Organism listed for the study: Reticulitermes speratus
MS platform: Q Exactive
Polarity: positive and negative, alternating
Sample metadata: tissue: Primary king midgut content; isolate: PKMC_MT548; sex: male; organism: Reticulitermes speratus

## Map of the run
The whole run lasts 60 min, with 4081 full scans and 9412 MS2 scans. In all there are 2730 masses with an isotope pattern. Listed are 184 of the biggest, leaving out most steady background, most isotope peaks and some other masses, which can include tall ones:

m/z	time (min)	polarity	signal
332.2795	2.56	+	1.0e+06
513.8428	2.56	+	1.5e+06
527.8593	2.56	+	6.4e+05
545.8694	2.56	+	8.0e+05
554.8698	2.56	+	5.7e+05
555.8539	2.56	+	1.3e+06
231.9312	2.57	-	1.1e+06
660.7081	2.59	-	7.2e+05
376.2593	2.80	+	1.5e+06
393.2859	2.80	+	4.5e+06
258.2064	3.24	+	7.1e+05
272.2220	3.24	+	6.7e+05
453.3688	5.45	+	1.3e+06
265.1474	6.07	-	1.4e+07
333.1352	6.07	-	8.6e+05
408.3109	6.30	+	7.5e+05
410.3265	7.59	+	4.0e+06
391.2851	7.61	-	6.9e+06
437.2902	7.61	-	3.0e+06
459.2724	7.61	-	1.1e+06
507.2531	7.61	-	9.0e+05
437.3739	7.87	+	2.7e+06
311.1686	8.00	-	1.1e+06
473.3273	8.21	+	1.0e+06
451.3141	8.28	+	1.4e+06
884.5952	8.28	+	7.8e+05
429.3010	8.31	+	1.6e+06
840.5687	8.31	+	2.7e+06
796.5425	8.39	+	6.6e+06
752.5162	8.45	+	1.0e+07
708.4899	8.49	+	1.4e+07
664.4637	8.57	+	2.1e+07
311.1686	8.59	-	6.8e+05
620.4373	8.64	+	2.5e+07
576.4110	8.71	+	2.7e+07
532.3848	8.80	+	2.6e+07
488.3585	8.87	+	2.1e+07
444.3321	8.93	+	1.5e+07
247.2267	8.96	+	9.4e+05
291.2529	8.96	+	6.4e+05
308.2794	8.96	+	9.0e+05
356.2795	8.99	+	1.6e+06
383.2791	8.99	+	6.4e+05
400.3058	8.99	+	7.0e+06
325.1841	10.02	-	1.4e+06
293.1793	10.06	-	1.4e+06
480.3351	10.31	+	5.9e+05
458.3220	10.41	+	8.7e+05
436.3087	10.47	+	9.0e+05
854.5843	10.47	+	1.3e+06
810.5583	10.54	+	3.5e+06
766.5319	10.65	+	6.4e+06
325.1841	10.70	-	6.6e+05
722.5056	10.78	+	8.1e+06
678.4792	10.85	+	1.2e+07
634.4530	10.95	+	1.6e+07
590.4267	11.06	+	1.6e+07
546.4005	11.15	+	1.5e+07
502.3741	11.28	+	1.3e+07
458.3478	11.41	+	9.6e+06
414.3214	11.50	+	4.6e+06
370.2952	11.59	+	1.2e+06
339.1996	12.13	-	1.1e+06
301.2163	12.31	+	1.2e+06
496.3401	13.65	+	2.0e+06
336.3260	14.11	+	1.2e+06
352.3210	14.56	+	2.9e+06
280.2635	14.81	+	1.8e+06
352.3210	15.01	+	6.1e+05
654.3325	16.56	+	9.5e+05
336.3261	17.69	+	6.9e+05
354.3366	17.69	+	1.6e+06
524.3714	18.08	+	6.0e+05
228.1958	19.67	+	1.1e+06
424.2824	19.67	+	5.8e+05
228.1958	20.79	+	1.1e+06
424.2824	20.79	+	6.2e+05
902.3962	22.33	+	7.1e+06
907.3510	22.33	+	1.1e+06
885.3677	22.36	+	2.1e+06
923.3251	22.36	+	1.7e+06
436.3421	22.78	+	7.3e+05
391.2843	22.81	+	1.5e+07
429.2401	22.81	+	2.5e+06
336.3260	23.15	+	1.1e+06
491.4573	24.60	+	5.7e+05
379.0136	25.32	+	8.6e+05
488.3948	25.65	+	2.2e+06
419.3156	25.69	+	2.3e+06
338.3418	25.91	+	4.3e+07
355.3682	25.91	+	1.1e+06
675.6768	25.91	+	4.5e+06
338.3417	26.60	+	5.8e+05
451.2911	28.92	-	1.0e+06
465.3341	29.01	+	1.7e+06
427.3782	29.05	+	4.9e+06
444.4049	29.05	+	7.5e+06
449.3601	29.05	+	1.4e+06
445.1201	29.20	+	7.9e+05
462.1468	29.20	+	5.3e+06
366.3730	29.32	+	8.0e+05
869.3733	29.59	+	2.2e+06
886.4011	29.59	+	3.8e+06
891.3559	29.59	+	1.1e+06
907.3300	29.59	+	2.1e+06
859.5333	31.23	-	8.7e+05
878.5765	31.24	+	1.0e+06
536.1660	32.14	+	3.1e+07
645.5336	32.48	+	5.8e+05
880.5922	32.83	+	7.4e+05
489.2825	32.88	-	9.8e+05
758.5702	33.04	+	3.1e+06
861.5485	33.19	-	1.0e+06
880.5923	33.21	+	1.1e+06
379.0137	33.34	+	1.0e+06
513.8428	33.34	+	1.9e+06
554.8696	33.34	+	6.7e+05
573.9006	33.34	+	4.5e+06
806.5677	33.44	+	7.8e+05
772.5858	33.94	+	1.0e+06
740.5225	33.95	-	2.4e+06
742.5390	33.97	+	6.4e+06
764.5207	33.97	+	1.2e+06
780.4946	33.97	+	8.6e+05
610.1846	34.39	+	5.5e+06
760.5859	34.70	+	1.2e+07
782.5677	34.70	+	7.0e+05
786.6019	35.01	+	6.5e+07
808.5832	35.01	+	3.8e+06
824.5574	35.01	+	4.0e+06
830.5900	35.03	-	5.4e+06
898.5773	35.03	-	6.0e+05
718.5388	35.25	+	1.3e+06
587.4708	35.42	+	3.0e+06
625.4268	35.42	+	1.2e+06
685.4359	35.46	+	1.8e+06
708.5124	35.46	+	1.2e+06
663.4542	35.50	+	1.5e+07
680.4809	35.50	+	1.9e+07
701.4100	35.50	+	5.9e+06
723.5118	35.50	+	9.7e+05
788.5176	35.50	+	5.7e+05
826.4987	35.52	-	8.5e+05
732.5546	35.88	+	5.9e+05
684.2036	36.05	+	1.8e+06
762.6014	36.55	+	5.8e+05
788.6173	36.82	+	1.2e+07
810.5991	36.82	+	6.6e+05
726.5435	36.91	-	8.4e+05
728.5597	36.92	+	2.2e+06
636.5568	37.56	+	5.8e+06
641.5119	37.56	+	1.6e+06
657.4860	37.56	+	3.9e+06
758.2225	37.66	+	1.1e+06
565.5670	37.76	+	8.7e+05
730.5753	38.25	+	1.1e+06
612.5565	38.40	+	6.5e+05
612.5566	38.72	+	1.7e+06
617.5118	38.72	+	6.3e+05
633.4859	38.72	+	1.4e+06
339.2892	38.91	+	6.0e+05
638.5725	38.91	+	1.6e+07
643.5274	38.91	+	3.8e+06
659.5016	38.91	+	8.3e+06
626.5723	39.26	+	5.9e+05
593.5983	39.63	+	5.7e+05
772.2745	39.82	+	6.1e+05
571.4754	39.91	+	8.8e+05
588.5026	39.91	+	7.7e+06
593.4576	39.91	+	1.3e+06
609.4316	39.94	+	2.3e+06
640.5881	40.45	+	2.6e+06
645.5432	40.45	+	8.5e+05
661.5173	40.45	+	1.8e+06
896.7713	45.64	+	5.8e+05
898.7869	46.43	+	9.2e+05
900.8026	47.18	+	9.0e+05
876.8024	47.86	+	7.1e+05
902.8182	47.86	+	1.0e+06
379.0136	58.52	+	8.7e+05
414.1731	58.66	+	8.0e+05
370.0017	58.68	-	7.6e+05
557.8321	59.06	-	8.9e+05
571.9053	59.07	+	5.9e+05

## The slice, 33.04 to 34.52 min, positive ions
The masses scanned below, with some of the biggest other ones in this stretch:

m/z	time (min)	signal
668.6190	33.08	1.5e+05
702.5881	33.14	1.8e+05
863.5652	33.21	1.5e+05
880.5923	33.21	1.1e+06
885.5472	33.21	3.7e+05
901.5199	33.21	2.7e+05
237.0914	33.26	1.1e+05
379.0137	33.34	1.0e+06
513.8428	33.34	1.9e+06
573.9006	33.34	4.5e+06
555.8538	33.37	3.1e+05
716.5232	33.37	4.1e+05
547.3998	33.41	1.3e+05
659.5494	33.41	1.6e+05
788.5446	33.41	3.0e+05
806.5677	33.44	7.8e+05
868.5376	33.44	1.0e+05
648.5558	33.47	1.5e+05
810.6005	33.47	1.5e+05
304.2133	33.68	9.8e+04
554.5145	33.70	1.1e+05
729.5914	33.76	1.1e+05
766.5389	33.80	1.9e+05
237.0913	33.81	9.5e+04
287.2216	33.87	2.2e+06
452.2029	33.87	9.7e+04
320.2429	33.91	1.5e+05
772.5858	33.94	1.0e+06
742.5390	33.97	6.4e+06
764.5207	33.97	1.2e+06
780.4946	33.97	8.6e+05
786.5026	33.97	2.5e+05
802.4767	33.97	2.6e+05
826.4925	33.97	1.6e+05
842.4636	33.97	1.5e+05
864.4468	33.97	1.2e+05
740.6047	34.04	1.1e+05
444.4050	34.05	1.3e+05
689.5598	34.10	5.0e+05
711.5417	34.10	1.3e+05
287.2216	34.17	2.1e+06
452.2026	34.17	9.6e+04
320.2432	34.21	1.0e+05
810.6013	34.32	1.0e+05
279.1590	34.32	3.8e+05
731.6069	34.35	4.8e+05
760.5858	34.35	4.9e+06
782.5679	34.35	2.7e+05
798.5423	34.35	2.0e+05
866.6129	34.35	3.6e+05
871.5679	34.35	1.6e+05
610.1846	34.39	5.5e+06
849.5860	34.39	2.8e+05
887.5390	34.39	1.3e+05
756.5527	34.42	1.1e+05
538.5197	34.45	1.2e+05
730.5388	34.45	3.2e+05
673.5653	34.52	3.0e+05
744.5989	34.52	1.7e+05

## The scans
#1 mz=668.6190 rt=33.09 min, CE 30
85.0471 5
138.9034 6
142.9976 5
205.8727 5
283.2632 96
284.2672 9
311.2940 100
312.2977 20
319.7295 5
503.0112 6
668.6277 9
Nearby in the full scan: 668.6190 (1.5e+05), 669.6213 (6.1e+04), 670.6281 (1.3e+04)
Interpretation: Composition C41H82NO5+; not identified further.

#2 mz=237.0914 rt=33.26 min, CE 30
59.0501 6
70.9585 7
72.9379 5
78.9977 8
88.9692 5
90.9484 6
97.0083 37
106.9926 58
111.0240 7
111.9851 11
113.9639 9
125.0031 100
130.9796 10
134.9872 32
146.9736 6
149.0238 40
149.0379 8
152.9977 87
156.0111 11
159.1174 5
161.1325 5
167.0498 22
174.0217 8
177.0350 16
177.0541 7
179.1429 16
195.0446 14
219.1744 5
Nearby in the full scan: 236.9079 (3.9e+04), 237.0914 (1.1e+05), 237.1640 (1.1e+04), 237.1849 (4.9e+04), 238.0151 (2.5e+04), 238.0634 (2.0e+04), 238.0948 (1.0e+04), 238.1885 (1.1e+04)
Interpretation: Losses from the precursor: C3H6 to 195.0446. No formula scored well. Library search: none.

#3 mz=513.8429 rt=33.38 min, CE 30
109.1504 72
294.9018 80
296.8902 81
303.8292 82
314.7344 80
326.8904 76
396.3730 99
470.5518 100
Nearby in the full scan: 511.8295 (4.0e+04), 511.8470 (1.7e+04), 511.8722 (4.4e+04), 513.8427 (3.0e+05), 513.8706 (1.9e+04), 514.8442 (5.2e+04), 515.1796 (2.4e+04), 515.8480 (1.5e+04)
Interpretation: Likely inorganic or metal-containing ion.

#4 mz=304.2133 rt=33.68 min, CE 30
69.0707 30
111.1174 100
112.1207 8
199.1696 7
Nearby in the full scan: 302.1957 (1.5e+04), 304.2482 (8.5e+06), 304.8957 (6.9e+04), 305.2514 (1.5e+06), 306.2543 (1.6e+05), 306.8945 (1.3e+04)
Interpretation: No formula scored well. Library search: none. The spectrum may be mixed.

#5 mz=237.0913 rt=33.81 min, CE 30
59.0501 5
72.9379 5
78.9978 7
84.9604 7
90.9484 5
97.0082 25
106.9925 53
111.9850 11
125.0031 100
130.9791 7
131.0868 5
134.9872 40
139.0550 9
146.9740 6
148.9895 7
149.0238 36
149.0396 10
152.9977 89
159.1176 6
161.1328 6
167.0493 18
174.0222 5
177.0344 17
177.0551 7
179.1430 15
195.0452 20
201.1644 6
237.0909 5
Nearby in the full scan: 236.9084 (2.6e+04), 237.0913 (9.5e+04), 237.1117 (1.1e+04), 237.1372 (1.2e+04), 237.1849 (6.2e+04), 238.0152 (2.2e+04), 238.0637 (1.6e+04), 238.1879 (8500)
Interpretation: No formula scored well. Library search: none. The spectrum may be mixed.

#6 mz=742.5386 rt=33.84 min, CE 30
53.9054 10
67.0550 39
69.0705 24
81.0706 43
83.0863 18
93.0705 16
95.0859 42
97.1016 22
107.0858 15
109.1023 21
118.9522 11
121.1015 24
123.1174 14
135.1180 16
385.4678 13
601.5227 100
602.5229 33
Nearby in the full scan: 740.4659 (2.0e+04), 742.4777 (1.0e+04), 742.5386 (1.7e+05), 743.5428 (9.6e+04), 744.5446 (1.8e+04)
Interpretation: [M+H]+ of PE 36:3, C41H76NO8P (rule-based lipid annotation).
Fragment ions: 67.0550: C5H7+ | 69.0705: C5H9+ | 81.0706: C6H9+ | 83.0863: C6H11+ | 93.0705: C7H9+ | 95.0859: C7H11+ | 97.1016: C7H13+ | 107.0858: C8H11+ | 109.1023: C8H13+ | 118.9522: C2O4P+ | 121.1015: C9H13+ | 123.1174: C9H15+ | 135.1180: C10H15+

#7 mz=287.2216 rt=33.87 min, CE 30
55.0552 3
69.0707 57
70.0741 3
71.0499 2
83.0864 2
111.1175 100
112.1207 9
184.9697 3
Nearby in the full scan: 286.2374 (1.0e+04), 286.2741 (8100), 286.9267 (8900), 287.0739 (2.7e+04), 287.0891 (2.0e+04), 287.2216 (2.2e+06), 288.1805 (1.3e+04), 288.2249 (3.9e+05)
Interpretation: 2,2,4-Trimethyl-1,3-pentadienol diisobutyrate, C16H30O4, [M+H]+, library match (level 2). SMILES CC(C)C(=O)OCC(C)(C)C(OC(=O)C(C)C)C(C)C. Belongs to Organic acids and derivatives / Carboxylic acids and derivatives.
Fragment ions: 55.0552: C4H7+ | 69.0707: C5H9+ | 71.0499: C4H7O+ | 111.1175: C8H15+ (C8H16O4 lost)

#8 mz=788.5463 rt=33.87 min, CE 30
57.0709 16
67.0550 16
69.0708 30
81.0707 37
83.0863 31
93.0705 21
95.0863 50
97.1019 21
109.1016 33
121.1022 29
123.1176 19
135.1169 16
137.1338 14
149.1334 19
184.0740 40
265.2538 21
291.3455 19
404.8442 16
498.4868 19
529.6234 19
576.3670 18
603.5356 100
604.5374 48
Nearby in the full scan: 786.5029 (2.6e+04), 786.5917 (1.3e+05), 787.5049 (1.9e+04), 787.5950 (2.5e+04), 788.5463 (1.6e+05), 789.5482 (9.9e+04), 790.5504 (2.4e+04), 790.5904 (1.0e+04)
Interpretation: PS 36:2, C42H78NO10P, [M+H]+; phosphatidylserine by its class-specific fragments.
Fragment ions: 57.0709: C4H9+ | 67.0550: C5H7+ | 69.0708: C5H9+ | 81.0707: C6H9+ | 83.0863: C6H11+ | 93.0705: C7H9+ | 95.0863: C7H11+ | 97.1019: C7H13+ | 109.1016: C8H13+ | 121.1022: C9H13+ | 123.1176: C9H15+ | 135.1169: C10H15+ | 137.1338: C10H17+ | 149.1334: C11H17+ | 265.2538: C18H33O+ | 576.3670: C29H55NO8P+ | 603.5356: C39H71O4+ (C3H8NO6P lost)

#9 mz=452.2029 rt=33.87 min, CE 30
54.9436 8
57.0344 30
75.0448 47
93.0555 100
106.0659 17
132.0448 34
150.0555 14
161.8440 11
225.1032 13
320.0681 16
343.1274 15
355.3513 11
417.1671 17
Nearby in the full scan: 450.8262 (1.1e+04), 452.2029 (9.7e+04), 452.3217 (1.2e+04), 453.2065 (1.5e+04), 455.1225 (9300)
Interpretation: Likely formula C21H26N2O8 ([M+NH4]+, ion C21H30N3O8+). Likely class: Benzene and substituted derivatives.
Possible structures for C21H26N2O8 [M+NH4]+ (probability): O=C(Nc1ccc(Cc2ccc(NC(=O)OCC(O)CO)cc2)cc1)OCC(O)CO (in silico), p=0.21 | O=C(Nc1ccc(Cc2ccc(NC(=O)OC(CO)CO)cc2)cc1)OC(CO)CO, p=0.06 | something else, p=0.73
Fragment ions: 57.0344: C3H5O+ | 75.0448: C3H7O2+ | 93.0555: C3H9O3+ | 106.0659: C7H8N+ | 132.0448: C8H6NO+ | 150.0555: C8H8NO2+ | 225.1032: C14H13N2O+ | 343.1274: C15H21NO8+• | 417.1671: C21H25N2O7+ (H2O + NH3 lost)

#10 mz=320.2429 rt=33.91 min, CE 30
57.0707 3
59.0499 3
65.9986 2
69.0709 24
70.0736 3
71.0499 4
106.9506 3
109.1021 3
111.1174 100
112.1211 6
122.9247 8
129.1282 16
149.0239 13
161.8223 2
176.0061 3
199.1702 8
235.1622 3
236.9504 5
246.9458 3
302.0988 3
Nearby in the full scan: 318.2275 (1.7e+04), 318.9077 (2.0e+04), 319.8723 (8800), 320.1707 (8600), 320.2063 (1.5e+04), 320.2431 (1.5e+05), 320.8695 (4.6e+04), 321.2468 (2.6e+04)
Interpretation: Likely formula C16H30O5 ([M+NH4]+, ion C16H34NO5+).
Fragment ions: 69.0709: C5H9+ | 71.0499: C4H7O+ | 111.1174: C8H15+ | 129.1282: C8H17O+ (C8H17NO4 lost) | 199.1702: C12H23O2+ (C4H11NO3 lost)

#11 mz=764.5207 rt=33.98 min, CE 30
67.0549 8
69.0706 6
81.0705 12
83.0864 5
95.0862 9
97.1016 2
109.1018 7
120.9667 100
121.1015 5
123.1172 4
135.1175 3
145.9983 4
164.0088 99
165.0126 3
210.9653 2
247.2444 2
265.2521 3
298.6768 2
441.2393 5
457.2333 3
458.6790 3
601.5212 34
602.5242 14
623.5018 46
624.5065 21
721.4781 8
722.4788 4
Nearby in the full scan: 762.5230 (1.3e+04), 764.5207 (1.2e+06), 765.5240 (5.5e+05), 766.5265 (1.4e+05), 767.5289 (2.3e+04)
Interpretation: Elutes with scan 6, and the two masses fit one molecule, C41H76NO8P, as [M+H]+ there and [M+Na]+ here. So this ion is probably C41H76NNaO8P+.
Fragment ions: 67.0549: C5H7+ | 69.0706: C5H9+ | 81.0705: C6H9+ | 83.0864: C6H11+ | 95.0862: C7H11+ | 109.1018: C8H13+ | 121.1015: C9H13+ | 164.0088: C2H8NNaO4P+ | 441.2393: C21H39NaO6P+ | 601.5212: C39H69O4+ (C2H7NNaO4P lost) | 623.5018: C39H68NaO4+ (C2H8NO4P lost) | 721.4781: C39H71NaO8P+ (C2H5N lost)

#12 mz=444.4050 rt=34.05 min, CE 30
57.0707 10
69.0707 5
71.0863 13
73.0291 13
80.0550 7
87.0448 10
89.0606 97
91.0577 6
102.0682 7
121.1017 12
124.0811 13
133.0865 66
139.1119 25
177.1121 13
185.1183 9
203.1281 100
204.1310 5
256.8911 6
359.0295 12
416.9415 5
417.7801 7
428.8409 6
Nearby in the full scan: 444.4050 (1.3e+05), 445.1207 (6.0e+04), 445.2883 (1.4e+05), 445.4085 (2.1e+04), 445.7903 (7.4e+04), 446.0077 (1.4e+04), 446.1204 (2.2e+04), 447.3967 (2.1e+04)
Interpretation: Likely formula C26H50O4 ([M+NH4]+, ion C26H54NO4+). Likely class: Fatty Acyls.
Possible structures for C26H50O4 [M+NH4]+ (probability): Dioctyl sebacate, CCCCCCCCOC(=O)CCCCCCCCC(=O)OCCCCCCCC, p=0.25 | bis (2ethylhexyl) sebacate, CCCCC(CC)COC(=O)CCCCCCCCC(=O)OCC(CC)CCCC, p=0.11 | bis(6-methylheptyl) decanedioate, CC(C)CCCCCOC(=O)CCCCCCCCC(=O)OCCCCCC(C)C, p=0.07 | something else, p=0.57
Fragment ions: 57.0707: C4H9+ | 69.0707: C5H9+ | 71.0863: C5H11+ | 73.0291: C3H5O2+ | 87.0448: C4H7O2+ | 121.1017: C9H13+ | 139.1119: C9H15O+ | 185.1183: C10H17O3+ | 203.1281: C10H19O4+

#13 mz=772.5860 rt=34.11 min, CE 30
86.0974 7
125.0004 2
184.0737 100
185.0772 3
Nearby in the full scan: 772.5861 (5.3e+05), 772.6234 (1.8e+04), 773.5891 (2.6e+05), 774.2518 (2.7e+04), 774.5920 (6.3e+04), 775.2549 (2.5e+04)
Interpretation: Composition C43H83NO8P+; not identified further. Likely class: Glycerophospholipids.
Fragment ions: 86.0974: C5H12N+ | 184.0737: C5H15NO4P+

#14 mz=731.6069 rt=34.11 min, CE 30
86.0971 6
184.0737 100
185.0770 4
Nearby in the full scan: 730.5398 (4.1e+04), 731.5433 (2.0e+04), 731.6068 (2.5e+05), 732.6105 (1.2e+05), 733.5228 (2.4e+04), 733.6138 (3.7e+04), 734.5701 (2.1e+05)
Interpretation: [M+H]+ of SM 36:1;O2, C41H83N2O6P (rule-based lipid annotation).
Fragment ions: 86.0971: C5H12N+ | 184.0737: C5H15NO4P+

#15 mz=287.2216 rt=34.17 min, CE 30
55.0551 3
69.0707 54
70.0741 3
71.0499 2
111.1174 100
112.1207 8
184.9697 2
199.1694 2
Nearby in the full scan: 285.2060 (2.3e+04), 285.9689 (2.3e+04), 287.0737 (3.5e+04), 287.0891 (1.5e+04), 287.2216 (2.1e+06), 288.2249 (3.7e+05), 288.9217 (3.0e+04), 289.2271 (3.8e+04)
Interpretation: [M+H]+, C16H30O4, CC(C)C(=O)OCC(C)(C)C(OC(=O)C(C)C)C(C)C, 2,2,4-Trimethyl-1,3-pentadienol diisobutyrate [level 2]. Compound class: Carboxylic acids and derivatives.
Fragment ions: 55.0551: C4H7+ | 69.0707: C5H9+ | 71.0499: C4H7O+ | 111.1174: C8H15+ (C8H16O4 lost)

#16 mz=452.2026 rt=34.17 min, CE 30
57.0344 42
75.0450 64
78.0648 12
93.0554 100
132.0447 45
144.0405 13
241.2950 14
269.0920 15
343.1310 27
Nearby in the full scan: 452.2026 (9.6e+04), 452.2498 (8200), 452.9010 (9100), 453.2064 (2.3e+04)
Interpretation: Likely formula C21H26N2O8 ([M+NH4]+, ion C21H30N3O8+). Likely class: Benzene and substituted derivatives.
Possible structures for C21H26N2O8 [M+NH4]+ (probability): O=C(Nc1ccc(Cc2ccc(NC(=O)OCC(O)CO)cc2)cc1)OCC(O)CO (in silico), p=0.21 | O=C(Nc1ccc(Cc2ccc(NC(=O)OC(CO)CO)cc2)cc1)OC(CO)CO, p=0.06 | something else, p=0.73
Fragment ions: 57.0344: C3H5O+ | 75.0450: C3H7O2+ | 93.0554: C3H9O3+ | 132.0447: C8H6NO+ | 144.0405: C4H6N3O3+

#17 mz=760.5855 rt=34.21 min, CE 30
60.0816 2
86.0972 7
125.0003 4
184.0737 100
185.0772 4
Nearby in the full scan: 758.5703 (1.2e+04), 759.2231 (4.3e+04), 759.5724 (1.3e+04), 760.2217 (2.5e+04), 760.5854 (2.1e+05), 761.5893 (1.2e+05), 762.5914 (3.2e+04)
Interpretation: Level 3: PC 34:1 | C42H82NO8P | [M+H]+.
Fragment ions: 86.0972: C5H12N+ | 184.0737: C5H15NO4P+

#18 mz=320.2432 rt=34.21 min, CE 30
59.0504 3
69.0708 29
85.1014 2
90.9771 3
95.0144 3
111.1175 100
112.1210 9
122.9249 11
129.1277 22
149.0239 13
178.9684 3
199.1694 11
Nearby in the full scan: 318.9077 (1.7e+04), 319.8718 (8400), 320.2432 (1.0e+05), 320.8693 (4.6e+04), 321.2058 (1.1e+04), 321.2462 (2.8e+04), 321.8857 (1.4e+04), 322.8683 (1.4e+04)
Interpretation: Likely formula C16H30O5 ([M+NH4]+, ion C16H34NO5+).
Fragment ions: 69.0708: C5H9+ | 111.1175: C8H15+ | 129.1277: C8H17O+ (C8H17NO4 lost) | 199.1694: C12H23O2+ (C4H11NO3 lost)

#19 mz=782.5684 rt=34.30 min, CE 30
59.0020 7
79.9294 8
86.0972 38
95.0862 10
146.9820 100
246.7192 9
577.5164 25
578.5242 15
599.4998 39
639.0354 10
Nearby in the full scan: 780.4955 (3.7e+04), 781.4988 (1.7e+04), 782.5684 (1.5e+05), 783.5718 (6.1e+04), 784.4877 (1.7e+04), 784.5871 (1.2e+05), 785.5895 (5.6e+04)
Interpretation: Comes out with scan 17, and together they fit one molecule, C42H82NO8P, as [M+H]+ there and [M+Na]+ here. Probably PC 34:1, C42H82NO8P, as [M+Na]+.
Fragment ions: 86.0972: C5H12N+ | 95.0862: C7H11+ | 146.9820: C2H5NaO4P+

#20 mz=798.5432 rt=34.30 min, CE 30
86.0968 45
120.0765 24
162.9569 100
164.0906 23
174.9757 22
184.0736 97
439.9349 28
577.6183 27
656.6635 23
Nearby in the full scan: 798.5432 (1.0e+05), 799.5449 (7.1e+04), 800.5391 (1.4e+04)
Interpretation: Comes out with scan 17, and the two masses fit one molecule, C42H82NO8P, as [M+H]+ there and [M+K]+ here. The ion is then C42H82KNO8P+.
Fragment ions: 86.0968: C5H12N+ | 162.9569: C2H5KO4P+

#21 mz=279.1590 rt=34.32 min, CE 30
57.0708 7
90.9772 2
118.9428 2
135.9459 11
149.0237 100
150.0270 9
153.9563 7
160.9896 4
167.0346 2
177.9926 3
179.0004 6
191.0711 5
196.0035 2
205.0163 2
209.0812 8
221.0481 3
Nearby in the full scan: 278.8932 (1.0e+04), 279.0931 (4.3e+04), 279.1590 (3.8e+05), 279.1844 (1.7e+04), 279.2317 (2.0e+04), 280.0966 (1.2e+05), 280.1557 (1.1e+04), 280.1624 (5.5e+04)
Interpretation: Likely formula C16H22O4 ([M+H]+, ion C16H23O4+). Likely class: Benzene and substituted derivatives.
Fragment ions: 57.0708: C4H9+ | 149.0237: C8H5O3+ (C8H18O lost) | 191.0711: C11H11O3+ (C5H12O lost) | 209.0812: C11H13O4+ (C5H10 lost)

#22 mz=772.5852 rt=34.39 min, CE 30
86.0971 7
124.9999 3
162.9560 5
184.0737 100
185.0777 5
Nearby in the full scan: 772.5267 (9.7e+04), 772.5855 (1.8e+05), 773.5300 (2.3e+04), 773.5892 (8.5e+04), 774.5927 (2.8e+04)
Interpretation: Composition C43H83NO8P+; not identified further. Likely class: Glycerophospholipids.
Fragment ions: 86.0971: C5H12N+ | 184.0737: C5H15NO4P+

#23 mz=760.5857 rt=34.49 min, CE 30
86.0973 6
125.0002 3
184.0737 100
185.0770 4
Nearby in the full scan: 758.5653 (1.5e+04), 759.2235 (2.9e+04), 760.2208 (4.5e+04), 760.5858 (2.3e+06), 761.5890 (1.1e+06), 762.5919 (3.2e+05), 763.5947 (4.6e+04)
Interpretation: [M+H]+ of PC 34:1, C42H82NO8P (rule-based lipid annotation).
Fragment ions: 86.0973: C5H12N+ | 184.0737: C5H15NO4P+

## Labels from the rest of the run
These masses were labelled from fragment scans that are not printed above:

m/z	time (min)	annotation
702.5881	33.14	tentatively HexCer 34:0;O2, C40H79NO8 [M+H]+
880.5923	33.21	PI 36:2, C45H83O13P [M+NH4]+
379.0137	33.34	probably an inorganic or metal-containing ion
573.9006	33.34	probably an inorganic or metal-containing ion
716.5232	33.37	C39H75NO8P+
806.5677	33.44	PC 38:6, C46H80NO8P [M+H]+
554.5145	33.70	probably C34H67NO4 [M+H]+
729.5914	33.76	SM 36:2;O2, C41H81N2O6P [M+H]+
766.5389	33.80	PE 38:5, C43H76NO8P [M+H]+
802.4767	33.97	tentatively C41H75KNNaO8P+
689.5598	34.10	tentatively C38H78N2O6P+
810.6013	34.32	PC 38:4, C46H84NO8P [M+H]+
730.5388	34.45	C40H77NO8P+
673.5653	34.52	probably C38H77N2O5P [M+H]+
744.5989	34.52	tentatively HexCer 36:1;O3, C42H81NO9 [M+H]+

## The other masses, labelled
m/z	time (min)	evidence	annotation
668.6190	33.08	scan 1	probably C41H82NO5+
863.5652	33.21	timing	probably [M+H]+ of the molecule that gives 880.5923 (PI 36:2)
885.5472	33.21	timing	probably [M+Na]+ of the molecule that gives 880.5923 (PI 36:2)
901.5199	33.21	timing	probably [M+K]+ of the molecule that gives 880.5923 (PI 36:2)
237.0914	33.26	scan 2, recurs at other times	unlabelled (perhaps background, or a peak's tail)
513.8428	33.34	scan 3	probably an inorganic or metal-containing ion
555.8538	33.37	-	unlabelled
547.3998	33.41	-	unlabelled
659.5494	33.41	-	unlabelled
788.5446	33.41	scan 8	PS 36:2, C42H78NO10P [M+H]+
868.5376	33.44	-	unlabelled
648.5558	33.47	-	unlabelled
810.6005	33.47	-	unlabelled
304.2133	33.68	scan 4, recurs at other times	unlabelled (perhaps background, or a peak's tail)
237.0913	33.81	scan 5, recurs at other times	unlabelled (perhaps background, or a peak's tail)
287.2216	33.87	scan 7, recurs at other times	putatively 2,2,4-Trimethyl-1,3-pentadienol diisobutyrate, C16H30O4 [M+H]+, usually a lab contaminant (perhaps background, or a peak's tail)
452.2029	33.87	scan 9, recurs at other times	probably C21H26N2O8 [M+NH4]+ (perhaps background, or a peak's tail)
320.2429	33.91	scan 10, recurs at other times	probably C16H30O5 [M+NH4]+ (perhaps background, or a peak's tail)
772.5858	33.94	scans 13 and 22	C43H83NO8P+
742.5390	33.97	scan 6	PE 36:3, C41H76NO8P [M+H]+
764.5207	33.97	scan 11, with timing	probably [M+Na]+ of the molecule that gives 742.5390 (PE 36:3)
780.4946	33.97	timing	probably [M+K]+ of the molecule that gives 742.5390 (PE 36:3)
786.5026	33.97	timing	probably [M+2Na-H]+ of the molecule that gives 742.5390 (PE 36:3)
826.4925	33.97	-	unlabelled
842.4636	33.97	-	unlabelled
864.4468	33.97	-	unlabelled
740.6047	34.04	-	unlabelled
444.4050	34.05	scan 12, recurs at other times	probably C26H50O4 [M+NH4]+ (perhaps background, or a peak's tail)
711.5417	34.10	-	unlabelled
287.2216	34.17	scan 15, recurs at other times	putatively 2,2,4-Trimethyl-1,3-pentadienol diisobutyrate, C16H30O4 [M+H]+, usually a lab contaminant (perhaps background, or a peak's tail)
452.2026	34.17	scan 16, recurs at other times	probably C21H26N2O8 [M+NH4]+ (perhaps background, or a peak's tail)
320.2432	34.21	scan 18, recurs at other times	probably C16H30O5 [M+NH4]+ (perhaps background, or a peak's tail)
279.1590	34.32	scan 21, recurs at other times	probably C16H22O4 [M+H]+ (perhaps background, or a peak's tail)
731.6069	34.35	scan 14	SM 36:1;O2, C41H83N2O6P [M+H]+
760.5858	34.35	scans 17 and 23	PC 34:1, C42H82NO8P [M+H]+
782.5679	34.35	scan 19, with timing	probably [M+Na]+ of the molecule that gives 760.5858 (PC 34:1)
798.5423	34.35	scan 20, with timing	probably [M+K]+ of the molecule that gives 760.5858 (PC 34:1)
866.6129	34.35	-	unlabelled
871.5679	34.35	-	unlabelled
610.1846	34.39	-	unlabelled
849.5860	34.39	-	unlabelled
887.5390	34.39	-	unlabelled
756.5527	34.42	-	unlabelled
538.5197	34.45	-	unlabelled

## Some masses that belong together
- At 33.21 min, 4 masses probably come from one molecule, PI 36:2 (C45H83O13P): 880.5923 [M+NH4]+, 863.5652 [M+H]+, 885.5472 [M+Na]+ and 901.5199 [M+K]+.
- At 33.97 min, 4 masses probably come from one molecule, PE 36:3 (C41H76NO8P): 742.5390 [M+H]+, 764.5207 [M+Na]+, 780.4946 [M+K]+ and 786.5026 [M+2Na-H]+.
- At 34.35 min, 3 masses probably come from one molecule, PC 34:1 (C42H82NO8P): 760.5858 [M+H]+, 782.5679 [M+Na]+ and 798.5423 [M+K]+.